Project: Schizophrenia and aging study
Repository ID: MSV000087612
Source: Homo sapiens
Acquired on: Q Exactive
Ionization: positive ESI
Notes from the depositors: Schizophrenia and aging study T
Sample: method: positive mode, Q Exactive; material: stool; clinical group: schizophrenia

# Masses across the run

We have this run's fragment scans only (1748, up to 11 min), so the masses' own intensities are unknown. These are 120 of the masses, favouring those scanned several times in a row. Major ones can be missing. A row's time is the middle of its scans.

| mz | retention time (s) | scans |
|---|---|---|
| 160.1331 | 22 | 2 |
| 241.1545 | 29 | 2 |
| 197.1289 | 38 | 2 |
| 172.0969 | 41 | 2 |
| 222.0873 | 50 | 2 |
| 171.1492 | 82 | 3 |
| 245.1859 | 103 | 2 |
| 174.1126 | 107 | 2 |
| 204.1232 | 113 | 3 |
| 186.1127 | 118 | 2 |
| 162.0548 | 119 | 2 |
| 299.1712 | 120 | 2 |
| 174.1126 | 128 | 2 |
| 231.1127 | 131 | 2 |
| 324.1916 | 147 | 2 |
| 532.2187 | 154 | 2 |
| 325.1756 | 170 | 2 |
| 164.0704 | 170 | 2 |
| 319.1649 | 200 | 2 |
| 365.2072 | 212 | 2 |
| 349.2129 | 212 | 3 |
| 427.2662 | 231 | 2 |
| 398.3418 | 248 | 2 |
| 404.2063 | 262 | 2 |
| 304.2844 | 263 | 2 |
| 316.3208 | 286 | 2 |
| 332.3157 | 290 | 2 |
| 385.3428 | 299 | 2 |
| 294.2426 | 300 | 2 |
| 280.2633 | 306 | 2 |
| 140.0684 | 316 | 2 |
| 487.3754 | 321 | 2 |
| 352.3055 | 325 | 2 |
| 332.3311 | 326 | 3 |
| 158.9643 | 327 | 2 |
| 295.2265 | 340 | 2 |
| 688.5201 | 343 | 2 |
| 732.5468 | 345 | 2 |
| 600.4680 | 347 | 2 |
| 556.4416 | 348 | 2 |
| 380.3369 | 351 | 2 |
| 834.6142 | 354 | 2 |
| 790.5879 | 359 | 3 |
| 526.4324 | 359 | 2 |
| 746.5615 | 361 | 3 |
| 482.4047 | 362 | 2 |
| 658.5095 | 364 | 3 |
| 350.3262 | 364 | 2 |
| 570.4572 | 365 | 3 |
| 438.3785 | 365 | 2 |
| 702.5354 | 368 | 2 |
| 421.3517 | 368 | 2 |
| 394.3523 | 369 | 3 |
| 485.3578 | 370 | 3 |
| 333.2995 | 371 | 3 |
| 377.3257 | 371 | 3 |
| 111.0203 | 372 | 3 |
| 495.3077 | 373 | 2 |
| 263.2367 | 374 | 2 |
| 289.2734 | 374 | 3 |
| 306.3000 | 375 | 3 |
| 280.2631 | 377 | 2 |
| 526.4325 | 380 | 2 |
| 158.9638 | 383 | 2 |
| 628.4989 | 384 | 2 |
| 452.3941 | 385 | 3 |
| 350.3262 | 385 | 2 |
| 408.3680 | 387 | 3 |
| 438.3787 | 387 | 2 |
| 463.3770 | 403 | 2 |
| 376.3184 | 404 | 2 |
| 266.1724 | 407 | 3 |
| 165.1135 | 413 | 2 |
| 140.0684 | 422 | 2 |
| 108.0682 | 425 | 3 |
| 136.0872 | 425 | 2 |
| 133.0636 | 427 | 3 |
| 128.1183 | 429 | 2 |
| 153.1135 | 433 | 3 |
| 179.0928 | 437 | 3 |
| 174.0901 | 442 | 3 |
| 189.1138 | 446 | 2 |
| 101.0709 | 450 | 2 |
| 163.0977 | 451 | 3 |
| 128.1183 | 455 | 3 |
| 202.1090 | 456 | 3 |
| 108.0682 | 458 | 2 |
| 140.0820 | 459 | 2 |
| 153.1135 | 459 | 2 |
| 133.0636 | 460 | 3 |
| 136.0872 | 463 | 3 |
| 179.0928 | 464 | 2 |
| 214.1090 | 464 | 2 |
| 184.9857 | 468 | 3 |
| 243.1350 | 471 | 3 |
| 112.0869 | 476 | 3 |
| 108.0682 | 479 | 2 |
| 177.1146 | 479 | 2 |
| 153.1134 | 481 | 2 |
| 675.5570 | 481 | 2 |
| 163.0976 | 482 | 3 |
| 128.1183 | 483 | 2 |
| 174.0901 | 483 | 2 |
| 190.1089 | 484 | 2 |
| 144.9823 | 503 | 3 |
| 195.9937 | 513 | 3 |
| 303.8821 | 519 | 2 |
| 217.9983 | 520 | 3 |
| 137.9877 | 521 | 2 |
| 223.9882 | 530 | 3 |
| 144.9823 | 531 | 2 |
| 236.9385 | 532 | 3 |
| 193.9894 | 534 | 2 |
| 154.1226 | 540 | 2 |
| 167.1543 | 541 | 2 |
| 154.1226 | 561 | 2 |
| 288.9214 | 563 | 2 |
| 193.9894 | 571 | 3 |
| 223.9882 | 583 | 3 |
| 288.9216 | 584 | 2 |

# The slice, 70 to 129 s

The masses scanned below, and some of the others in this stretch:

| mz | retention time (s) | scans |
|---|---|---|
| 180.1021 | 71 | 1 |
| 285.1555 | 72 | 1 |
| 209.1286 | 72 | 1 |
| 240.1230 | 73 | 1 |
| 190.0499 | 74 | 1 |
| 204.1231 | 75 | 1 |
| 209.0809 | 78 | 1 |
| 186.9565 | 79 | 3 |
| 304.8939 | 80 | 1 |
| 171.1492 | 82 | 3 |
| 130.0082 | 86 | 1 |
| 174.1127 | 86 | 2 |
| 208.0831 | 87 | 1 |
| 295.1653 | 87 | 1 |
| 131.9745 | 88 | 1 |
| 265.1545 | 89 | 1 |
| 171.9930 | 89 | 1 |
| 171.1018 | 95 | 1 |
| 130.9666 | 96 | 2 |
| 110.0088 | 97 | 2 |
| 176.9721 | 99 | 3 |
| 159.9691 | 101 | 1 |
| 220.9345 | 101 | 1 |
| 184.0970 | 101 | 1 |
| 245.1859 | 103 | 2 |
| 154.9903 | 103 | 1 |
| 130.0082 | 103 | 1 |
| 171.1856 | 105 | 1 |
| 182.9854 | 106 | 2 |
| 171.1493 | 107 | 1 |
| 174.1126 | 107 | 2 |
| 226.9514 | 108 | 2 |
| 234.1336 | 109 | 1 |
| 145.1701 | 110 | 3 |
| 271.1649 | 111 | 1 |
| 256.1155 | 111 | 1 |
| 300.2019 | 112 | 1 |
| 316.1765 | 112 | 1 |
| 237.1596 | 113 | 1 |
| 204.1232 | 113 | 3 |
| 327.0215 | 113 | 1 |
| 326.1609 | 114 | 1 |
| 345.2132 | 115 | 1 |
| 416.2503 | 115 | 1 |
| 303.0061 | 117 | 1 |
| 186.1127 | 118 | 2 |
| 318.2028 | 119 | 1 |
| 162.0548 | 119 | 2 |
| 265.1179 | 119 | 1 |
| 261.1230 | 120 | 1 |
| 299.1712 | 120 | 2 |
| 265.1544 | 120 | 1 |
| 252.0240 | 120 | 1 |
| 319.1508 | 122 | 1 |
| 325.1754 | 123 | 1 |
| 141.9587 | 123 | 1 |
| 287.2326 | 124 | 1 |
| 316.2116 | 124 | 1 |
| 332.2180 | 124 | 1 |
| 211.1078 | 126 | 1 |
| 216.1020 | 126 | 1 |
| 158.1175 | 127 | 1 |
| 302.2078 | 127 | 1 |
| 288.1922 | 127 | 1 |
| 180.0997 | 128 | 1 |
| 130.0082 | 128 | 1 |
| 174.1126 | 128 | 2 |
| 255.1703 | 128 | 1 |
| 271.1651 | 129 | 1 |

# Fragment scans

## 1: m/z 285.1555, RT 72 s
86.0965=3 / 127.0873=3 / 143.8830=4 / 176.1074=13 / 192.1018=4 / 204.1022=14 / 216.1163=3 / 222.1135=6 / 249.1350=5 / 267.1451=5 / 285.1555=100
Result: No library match. No formula scored well. Mass differences fit H2O to 267.1451, 2 H2O to 249.1350. Small ions: 86.0965 C5H12N+. Commonly read as 86.0965 (leucine or isoleucine immonium), though other structures fit.

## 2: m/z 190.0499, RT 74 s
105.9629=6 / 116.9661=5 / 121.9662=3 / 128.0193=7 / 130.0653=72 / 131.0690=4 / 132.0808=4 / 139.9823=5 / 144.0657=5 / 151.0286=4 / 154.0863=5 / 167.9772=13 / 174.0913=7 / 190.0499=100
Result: C10H8NO3+; most likely C10H7NO3 as [M+H]+. No structure assigned. A better scan would help confirm this.

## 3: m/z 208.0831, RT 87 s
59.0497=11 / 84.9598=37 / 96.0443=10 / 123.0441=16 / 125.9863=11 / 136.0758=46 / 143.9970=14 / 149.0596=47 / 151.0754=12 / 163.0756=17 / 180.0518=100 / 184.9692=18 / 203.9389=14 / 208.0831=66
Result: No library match. No formula scored well. Mass differences fit C2H4 to 180.0518. Small ions: 136.0758 C8H10NO+, 59.0497 C3H7O+. Commonly read as 136.0758 (tyrosine immonium), though other structures fit.

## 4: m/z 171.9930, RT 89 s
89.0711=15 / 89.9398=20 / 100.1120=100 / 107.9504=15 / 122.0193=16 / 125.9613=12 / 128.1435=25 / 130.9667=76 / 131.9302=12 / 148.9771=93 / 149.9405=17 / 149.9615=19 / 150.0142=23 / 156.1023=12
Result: Likely inorganic or metal-containing ion.

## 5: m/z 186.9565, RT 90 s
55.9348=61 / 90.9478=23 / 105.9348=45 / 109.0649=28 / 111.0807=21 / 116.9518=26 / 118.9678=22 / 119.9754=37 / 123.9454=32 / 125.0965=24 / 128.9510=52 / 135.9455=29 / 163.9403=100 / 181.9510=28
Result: Likely inorganic or metal-containing ion.

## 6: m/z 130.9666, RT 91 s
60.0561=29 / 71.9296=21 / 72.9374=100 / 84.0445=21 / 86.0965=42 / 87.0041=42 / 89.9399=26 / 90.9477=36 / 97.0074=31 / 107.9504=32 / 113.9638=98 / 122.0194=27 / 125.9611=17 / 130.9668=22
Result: Reads as iron adduct ion (FeC2H5NO2+).

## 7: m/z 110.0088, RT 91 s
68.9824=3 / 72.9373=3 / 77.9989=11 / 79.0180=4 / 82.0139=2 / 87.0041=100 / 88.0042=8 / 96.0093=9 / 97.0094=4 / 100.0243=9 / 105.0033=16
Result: Reads as magnesium adduct ion (MgC3H4NO2+).

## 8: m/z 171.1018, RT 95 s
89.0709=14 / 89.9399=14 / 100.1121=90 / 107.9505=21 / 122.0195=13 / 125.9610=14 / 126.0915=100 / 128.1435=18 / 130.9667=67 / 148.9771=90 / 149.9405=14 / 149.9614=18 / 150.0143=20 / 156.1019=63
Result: C9H15O3+; most likely C9H14O3 as [M+H]+. No structure assigned. Some main peaks are unassigned, so the spectrum may be mixed.

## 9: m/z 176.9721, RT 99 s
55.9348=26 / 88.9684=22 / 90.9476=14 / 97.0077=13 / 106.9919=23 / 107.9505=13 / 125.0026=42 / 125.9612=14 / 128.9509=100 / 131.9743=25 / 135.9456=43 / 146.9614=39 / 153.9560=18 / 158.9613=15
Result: Likely inorganic or metal-containing ion.

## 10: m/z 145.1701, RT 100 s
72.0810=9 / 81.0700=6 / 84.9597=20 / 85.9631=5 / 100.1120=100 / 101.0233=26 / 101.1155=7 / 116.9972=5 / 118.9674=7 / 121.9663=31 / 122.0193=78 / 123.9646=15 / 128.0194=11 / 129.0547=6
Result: C8H21N2+; most likely C8H20N2 as [M+H]+. No structure assigned. Some main peaks are unassigned, so the spectrum may be mixed.

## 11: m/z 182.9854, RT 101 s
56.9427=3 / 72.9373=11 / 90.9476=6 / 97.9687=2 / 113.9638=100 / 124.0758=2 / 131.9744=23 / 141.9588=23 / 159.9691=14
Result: Likely inorganic or metal-containing ion.

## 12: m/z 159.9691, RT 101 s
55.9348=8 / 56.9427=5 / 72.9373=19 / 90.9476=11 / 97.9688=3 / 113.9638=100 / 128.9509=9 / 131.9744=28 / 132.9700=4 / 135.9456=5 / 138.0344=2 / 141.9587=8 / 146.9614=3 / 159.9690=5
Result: Likely inorganic or metal-containing ion.

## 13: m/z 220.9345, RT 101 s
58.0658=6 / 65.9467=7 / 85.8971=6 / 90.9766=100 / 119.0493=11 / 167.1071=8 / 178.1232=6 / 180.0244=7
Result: Likely inorganic or metal-containing ion. A better scan would help confirm this.

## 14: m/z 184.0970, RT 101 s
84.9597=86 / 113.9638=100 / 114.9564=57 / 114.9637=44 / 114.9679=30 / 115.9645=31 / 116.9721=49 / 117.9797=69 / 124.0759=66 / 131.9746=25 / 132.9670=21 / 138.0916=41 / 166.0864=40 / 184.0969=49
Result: Tentative composition C9H14NO3+. This spectrum alone may not be enough to confirm it. Some main peaks are unassigned, so the spectrum may be mixed.

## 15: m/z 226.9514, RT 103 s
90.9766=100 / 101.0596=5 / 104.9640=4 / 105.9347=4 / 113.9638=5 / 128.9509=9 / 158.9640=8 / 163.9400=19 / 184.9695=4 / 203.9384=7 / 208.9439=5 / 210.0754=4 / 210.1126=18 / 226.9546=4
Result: Likely salt cluster ion.

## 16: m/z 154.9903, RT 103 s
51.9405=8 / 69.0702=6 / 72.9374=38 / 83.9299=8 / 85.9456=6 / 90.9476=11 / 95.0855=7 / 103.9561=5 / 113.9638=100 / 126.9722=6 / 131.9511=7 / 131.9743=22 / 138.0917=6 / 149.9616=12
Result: Likely inorganic or metal-containing ion.

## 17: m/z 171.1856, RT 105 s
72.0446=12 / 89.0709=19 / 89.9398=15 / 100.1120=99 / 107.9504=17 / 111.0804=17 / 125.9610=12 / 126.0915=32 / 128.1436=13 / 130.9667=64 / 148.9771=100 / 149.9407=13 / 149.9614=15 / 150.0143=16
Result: The ion is C10H23N2+. A better scan would help confirm this. Some main peaks are unassigned, so the spectrum may be mixed.

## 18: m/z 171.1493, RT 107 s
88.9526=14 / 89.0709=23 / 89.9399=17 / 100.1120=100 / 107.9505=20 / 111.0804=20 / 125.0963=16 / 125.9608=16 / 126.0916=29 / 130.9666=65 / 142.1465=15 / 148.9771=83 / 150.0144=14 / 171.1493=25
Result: C9H19N2O+; most likely C9H18N2O as [M+H]+. No structure assigned. Some main peaks are unassigned, so the spectrum may be mixed.

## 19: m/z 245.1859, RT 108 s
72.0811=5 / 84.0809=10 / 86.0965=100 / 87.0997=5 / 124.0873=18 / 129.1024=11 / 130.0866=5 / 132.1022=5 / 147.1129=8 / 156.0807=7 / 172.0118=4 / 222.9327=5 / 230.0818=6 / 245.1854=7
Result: [M+H]+ of C12H24N2O3; a weak lead is Leucylleucine, CC(C)CC(N)C(=O)NC(CC(C)C)C(=O)O or something close to it. Likely class: Carboxylic acids and derivatives.
Ranked candidates for C12H24N2O3 [M+H]+: Leucylleucine, CC(C)CC(N)C(=O)NC(CC(C)C)C(=O)O: 0.11; Isoleucylisoleucine, CCC(C)C(N)C(=O)NC(C(=O)O)C(C)CC: 0.06; H-Leu-Ile-OH, CCC(C)C(NC(=O)C(N)CC(C)C)C(=O)O: 0.06; H-Ile-Leu-OH, CCC(C)C(N)C(=O)NC(CC(C)C)C(=O)O: 0.03; something else: 0.74
Annotated peaks: 72.0811 = C4H10N+; 84.0809 = C5H10N+; 86.0965 = C5H12N+; 129.1024 = C6H13N2O+; 130.0866 = C6H12NO2+; 132.1022 = C6H14NO2+; 147.1129 = C6H15N2O2+ (loss of C6H10O); 245.1854 = C12H25N2O3+ precursor

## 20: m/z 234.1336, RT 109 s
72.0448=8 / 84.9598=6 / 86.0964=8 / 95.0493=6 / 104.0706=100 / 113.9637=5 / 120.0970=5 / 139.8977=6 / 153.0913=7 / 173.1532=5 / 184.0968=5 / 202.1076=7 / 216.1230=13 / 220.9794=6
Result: Tentatively Methyl pantothenate, COC(=O)CCNC(=O)C(O)C(C)(C)CO (C10H19NO5, [M+H]+). Likely class: Carboxylic acids and derivatives.
Ranked candidates for C10H19NO5 [M+H]+: Methyl pantothenate, COC(=O)CCNC(=O)C(O)C(C)(C)CO: 0.64; CC(CC(=O)O)NC(=O)C(O)C(C)(C)CO: 0.06; something else: 0.30
Annotated peaks: 72.0448 = C3H6NO+; 86.0964 = C5H12N+; 95.0493 = C6H7O+; 104.0706 = C4H10NO2+; 153.0913 = C9H13O2+; 184.0968 = C9H14NO3+; 202.1076 = C9H16NO4+ (loss of CH4O); 216.1230 = C10H18NO4+ (loss of H2O)

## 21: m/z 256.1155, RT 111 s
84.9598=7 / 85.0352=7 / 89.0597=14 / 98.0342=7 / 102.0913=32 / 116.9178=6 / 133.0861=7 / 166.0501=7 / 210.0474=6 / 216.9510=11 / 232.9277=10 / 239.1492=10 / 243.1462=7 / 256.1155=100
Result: Appears at about the same time as scan 20, and together they fit one molecule, C10H19NO5, as [M+H]+ there and [M+Na]+ here. The ion is then C10H19NNaO5+.

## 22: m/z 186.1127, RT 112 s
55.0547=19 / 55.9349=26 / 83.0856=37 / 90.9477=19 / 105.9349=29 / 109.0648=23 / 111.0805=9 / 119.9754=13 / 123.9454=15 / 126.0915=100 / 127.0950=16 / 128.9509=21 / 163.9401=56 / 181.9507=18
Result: The ion is C9H16NO3+. A better scan would help confirm this. Some main peaks are unassigned, so the spectrum may be mixed.

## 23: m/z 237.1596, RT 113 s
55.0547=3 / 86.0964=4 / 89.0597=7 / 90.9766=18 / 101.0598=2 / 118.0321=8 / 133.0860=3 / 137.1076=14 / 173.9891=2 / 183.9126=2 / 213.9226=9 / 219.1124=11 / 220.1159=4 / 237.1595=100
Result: Tentative composition C13H21N2O2+. This ion alone may not settle the call.

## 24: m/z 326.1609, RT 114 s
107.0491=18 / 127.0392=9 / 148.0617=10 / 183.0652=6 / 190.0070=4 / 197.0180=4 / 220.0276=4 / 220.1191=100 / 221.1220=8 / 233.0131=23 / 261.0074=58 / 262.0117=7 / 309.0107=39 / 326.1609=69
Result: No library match. No formula scored well. Small ions: 148.0617 C6H6N5+, 127.0392 C6H7O3+, 107.0491 C7H7O+.

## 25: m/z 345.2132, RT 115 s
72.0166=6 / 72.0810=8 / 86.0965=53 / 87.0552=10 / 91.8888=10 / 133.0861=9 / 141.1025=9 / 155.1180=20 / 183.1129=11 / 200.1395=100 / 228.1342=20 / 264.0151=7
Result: [M+H]+ of C15H28N4O5; a weak lead is Asn-Ile-Val, CCC(C)C(NC(=O)C(N)CC(N)=O)C(=O)NC(C(=O)O)C(C)C or something close to it.
Ranked candidates for C15H28N4O5 [M+H]+: Asn-Ile-Val, CCC(C)C(NC(=O)C(N)CC(N)=O)C(=O)NC(C(=O)O)C(C)C: 0.29; Asn-Leu-Val, CC(C)CC(NC(=O)C(N)CC(N)=O)C(=O)NC(C(=O)O)C(C)C: 0.07; something else: 0.64
Annotated peaks: 72.0810 = C4H10N+; 86.0965 = C5H12N+; 87.0552 = C3H7N2O+; 133.0861 = C6H13O3+; 141.1025 = C7H13N2O+; 155.1180 = C8H15N2O+; 183.1129 = C9H15N2O2+; 200.1395 = C9H18N3O2+; 228.1342 = C10H18N3O3+

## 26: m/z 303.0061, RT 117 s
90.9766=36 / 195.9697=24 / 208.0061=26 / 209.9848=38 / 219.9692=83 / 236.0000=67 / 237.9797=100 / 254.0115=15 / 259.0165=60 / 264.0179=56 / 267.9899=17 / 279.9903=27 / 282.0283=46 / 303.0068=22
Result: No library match. No formula scored well. Mass differences fit CO2 to 259.0165.

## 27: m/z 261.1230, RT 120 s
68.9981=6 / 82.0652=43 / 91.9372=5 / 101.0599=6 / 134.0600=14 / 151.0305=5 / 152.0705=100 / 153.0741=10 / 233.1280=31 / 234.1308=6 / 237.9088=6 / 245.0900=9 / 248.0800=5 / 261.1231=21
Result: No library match. Ranked ion formulas (unconfirmed): C14H17N2O3+, score 0.56. Under C14H17N2O3+: fragment formulas: 233.1280 C13H17N2O2+, 152.0705 C8H10NO2+, 134.0600 C8H8NO+, 101.0599 C5H9O2+, 82.0652 C5H8N+, 68.9981 C3HO2+. Mass differences fit CO to 233.1280.

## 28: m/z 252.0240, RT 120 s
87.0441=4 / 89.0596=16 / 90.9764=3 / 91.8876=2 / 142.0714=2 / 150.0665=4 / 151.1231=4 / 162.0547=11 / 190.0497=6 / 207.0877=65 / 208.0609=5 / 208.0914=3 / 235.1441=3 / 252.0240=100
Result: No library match. No formula scored well.

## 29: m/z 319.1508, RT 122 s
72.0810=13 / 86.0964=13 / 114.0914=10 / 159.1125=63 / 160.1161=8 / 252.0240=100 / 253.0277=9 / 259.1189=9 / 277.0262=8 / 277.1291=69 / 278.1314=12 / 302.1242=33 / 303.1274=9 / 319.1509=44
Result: Tentative composition C14H19N6O3+. A better scan would help confirm this.
Annotated peaks: 72.0810 = C4H10N+; 86.0964 = C5H12N+; 114.0914 = C6H12NO+; 159.1125 = C7H15N2O2+; 259.1189 = C13H15N4O2+ (loss of CH4N2O); 277.1291 = C13H17N4O3+ (loss of CH2N2); 302.1242 = C14H16N5O3+ (loss of NH3); 319.1509 = C14H19N6O3+ precursor

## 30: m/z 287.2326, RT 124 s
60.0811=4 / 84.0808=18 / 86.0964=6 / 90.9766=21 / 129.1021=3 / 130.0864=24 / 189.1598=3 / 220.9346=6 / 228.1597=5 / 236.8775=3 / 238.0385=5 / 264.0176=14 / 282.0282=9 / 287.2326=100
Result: Tentative composition C15H31N2O3+. Likely class: Carboxylic acids and derivatives.
Annotated peaks: 60.0811 = C3H10N+; 84.0808 = C5H10N+; 86.0964 = C5H12N+; 129.1021 = C6H13N2O+; 130.0864 = C6H12NO2+; 189.1598 = C9H21N2O2+ (loss of C6H10O); 228.1597 = C12H22NO3+ (loss of C3H9N); 287.2326 = C15H31N2O3+ precursor

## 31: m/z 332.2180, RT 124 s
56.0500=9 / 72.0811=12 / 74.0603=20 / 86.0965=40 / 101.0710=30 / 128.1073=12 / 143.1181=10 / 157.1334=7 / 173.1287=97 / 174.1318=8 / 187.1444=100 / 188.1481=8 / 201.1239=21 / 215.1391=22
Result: C15H30N3O5+; most likely C15H29N3O5 as [M+H]+. No structure assigned.
Ranked candidates for C15H29N3O5 [M+H]+: Thr-Val-Leu, CC(C)CC(NC(=O)C(NC(=O)C(N)C(C)O)C(C)C)C(=O)O: 0.20; Thr-Val-Ile, CCC(C)C(NC(=O)C(NC(=O)C(N)C(C)O)C(C)C)C(=O)O: 0.14; something else: 0.66
Annotated peaks: 56.0500 = C3H6N+; 72.0811 = C4H10N+; 74.0603 = C3H8NO+; 86.0965 = C5H12N+; 101.0710 = C4H9N2O+; 128.1073 = C7H14NO+; 143.1181 = C7H15N2O+; 157.1334 = C8H17N2O+; 173.1287 = C8H17N2O2+; 187.1444 = C9H19N2O2+; 201.1239 = C9H17N2O3+; 215.1391 = C10H19N2O3+

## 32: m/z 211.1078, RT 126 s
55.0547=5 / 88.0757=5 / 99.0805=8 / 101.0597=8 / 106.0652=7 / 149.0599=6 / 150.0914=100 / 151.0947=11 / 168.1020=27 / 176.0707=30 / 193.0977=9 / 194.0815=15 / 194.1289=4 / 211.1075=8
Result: The ion is C10H15N2O3+.
Annotated peaks: 55.0547 = C4H7+; 88.0757 = C4H10NO+; 99.0805 = C6H11O+; 101.0597 = C5H9O2+; 106.0652 = C7H8N+; 149.0599 = C9H9O2+ (loss of CH6N2O); 150.0914 = C9H12NO+ (loss of CH3NO2); 168.1020 = C9H14NO2+ (loss of HNCO); 176.0707 = C10H10NO2+ (loss of H2O + NH3); 193.0977 = C10H13N2O2+ (loss of H2O); 194.0815 = C10H12NO3+ (loss of NH3); 211.1075 = C10H15N2O3+ precursor

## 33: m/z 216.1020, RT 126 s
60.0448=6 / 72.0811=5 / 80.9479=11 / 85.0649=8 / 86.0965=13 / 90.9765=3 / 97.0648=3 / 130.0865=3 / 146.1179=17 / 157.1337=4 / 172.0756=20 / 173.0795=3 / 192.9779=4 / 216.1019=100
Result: Tentative composition C13H14NO2+.

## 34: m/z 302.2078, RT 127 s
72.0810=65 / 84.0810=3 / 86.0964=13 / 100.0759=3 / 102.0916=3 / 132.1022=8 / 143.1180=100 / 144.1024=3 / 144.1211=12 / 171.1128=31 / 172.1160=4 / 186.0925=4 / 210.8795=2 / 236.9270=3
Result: C14H28N3O4+; most likely C14H27N3O4 as [M+H]+. No structure assigned.
Ranked candidates for C14H27N3O4 [M+H]+: Ala-Val-Ile, CCC(C)C(NC(=O)C(NC(=O)C(C)N)C(C)C)C(=O)O: 0.17; Ala-Val-Leu, CC(C)CC(NC(=O)C(NC(=O)C(C)N)C(C)C)C(=O)O: 0.12; something else: 0.71
Annotated peaks: 72.0810 = C4H10N+; 86.0964 = C5H12N+; 132.1022 = C6H14NO2+; 143.1180 = C7H15N2O+; 171.1128 = C8H15N2O2+

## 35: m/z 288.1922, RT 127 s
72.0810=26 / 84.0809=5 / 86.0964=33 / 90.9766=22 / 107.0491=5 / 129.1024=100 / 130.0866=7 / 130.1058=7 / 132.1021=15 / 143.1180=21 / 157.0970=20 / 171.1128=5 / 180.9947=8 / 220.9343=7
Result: C13H26N3O4+; most likely C13H25N3O4 as [M+H]+. No structure assigned. Likely class: Carboxylic acids and derivatives.
Ranked candidates for C13H25N3O4 [M+H]+: Gly-Val-Leu, CC(C)CC(NC(=O)C(NC(=O)CN)C(C)C)C(=O)O: 0.32; Gly-Val-Ile, CCC(C)C(NC(=O)C(NC(=O)CN)C(C)C)C(=O)O: 0.07; something else: 0.61
Annotated peaks: 72.0810 = C4H10N+; 84.0809 = C5H10N+; 86.0964 = C5H12N+; 107.0491 = C7H7O+; 129.1024 = C6H13N2O+; 130.0866 = C6H12NO2+; 132.1021 = C6H14NO2+; 143.1180 = C7H15N2O+; 157.0970 = C7H13N2O2+; 171.1128 = C8H15N2O2+

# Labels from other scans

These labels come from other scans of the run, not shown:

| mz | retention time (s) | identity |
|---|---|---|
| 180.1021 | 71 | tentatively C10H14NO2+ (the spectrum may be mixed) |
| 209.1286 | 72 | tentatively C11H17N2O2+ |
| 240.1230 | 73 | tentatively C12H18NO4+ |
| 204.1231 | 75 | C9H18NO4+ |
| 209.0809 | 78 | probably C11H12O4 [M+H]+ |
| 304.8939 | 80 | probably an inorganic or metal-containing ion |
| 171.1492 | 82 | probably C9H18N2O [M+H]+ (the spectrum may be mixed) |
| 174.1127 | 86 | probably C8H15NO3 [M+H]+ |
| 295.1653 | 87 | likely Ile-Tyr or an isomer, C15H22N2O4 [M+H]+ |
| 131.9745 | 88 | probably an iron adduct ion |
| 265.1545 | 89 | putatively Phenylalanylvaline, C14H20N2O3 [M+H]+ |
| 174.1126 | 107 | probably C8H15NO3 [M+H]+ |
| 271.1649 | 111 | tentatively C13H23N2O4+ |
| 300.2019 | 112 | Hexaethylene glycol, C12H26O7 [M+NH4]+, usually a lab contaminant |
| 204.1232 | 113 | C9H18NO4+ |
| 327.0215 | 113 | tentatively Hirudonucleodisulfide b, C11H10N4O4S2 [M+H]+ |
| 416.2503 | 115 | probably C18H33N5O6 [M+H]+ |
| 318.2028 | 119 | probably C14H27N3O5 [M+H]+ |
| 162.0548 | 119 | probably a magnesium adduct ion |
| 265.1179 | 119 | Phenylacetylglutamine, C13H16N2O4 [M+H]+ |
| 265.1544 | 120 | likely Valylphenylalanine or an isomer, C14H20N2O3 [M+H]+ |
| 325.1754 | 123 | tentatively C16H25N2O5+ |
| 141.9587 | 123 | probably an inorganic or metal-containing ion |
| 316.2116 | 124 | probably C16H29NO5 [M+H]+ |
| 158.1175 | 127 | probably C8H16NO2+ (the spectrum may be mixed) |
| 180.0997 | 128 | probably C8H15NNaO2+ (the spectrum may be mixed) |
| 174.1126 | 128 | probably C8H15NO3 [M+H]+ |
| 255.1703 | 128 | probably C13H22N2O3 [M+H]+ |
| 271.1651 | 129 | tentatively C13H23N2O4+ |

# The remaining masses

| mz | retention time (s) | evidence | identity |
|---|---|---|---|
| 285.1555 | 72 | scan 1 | unassigned |
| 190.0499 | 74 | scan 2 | probably C10H7NO3 [M+H]+ |
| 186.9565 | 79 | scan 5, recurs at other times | probably an inorganic or metal-containing ion (perhaps background, or a peak's tail) |
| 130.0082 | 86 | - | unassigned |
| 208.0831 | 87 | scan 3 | unassigned |
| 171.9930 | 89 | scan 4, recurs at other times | probably an inorganic or metal-containing ion (perhaps background, or a peak's tail) |
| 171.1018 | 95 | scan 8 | probably C9H14O3 [M+H]+ (the spectrum may be mixed) |
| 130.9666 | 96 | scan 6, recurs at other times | probably an iron adduct ion (perhaps background, or a peak's tail) |
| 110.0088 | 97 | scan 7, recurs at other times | probably a magnesium adduct ion (perhaps background, or a peak's tail) |
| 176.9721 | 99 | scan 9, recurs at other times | probably an inorganic or metal-containing ion (perhaps background, or a peak's tail) |
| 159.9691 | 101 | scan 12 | probably an inorganic or metal-containing ion |
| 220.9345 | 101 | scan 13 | probably an inorganic or metal-containing ion |
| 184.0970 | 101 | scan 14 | tentatively C9H14NO3+ (the spectrum may be mixed) |
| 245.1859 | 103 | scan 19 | tentatively Leucylleucine or an isomer, C12H24N2O3 [M+H]+ |
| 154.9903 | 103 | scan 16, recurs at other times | probably an inorganic or metal-containing ion (perhaps background, or a peak's tail) |
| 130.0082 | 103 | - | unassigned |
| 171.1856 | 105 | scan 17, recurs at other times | probably C10H23N2+ (the spectrum may be mixed) (perhaps background, or a peak's tail) |
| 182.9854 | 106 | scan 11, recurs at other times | probably an inorganic or metal-containing ion (perhaps background, or a peak's tail) |
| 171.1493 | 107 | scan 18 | probably C9H18N2O [M+H]+ (the spectrum may be mixed) |
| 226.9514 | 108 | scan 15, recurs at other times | probably a salt cluster ion (perhaps background, or a peak's tail) |
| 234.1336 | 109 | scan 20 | tentatively Methyl pantothenate, C10H19NO5 [M+H]+ |
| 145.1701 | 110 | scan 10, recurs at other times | probably C8H20N2 [M+H]+ (the spectrum may be mixed) (perhaps background, or a peak's tail) |
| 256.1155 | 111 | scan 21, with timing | probably [M+Na]+ of the molecule that gives 234.1336 (tentatively Methyl pantothenate) |
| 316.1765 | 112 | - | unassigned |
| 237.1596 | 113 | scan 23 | tentatively C13H21N2O2+ |
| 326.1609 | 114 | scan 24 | unassigned |
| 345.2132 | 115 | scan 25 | tentatively Asn-Ile-Val or an isomer, C15H28N4O5 [M+H]+ |
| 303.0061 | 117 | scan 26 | unassigned |
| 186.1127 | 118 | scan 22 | probably C9H16NO3+ (the spectrum may be mixed) |
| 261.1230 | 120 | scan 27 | unassigned |
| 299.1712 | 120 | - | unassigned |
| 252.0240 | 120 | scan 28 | unassigned |
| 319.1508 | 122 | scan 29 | tentatively C14H19N6O3+ |
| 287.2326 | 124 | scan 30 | tentatively C15H31N2O3+ |
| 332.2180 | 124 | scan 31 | probably C15H29N3O5 [M+H]+ |
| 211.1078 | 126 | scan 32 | C10H15N2O3+ |
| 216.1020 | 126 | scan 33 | tentatively C13H14NO2+ |
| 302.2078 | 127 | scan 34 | probably C14H27N3O4 [M+H]+ |
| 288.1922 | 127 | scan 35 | probably C13H25N3O4 [M+H]+ |
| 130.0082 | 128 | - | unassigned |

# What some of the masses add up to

- At 109 s, 2 masses probably come from one molecule, tentatively Methyl pantothenate (C10H19NO5): 234.1336 [M+H]+ and 256.1155 [M+Na]+.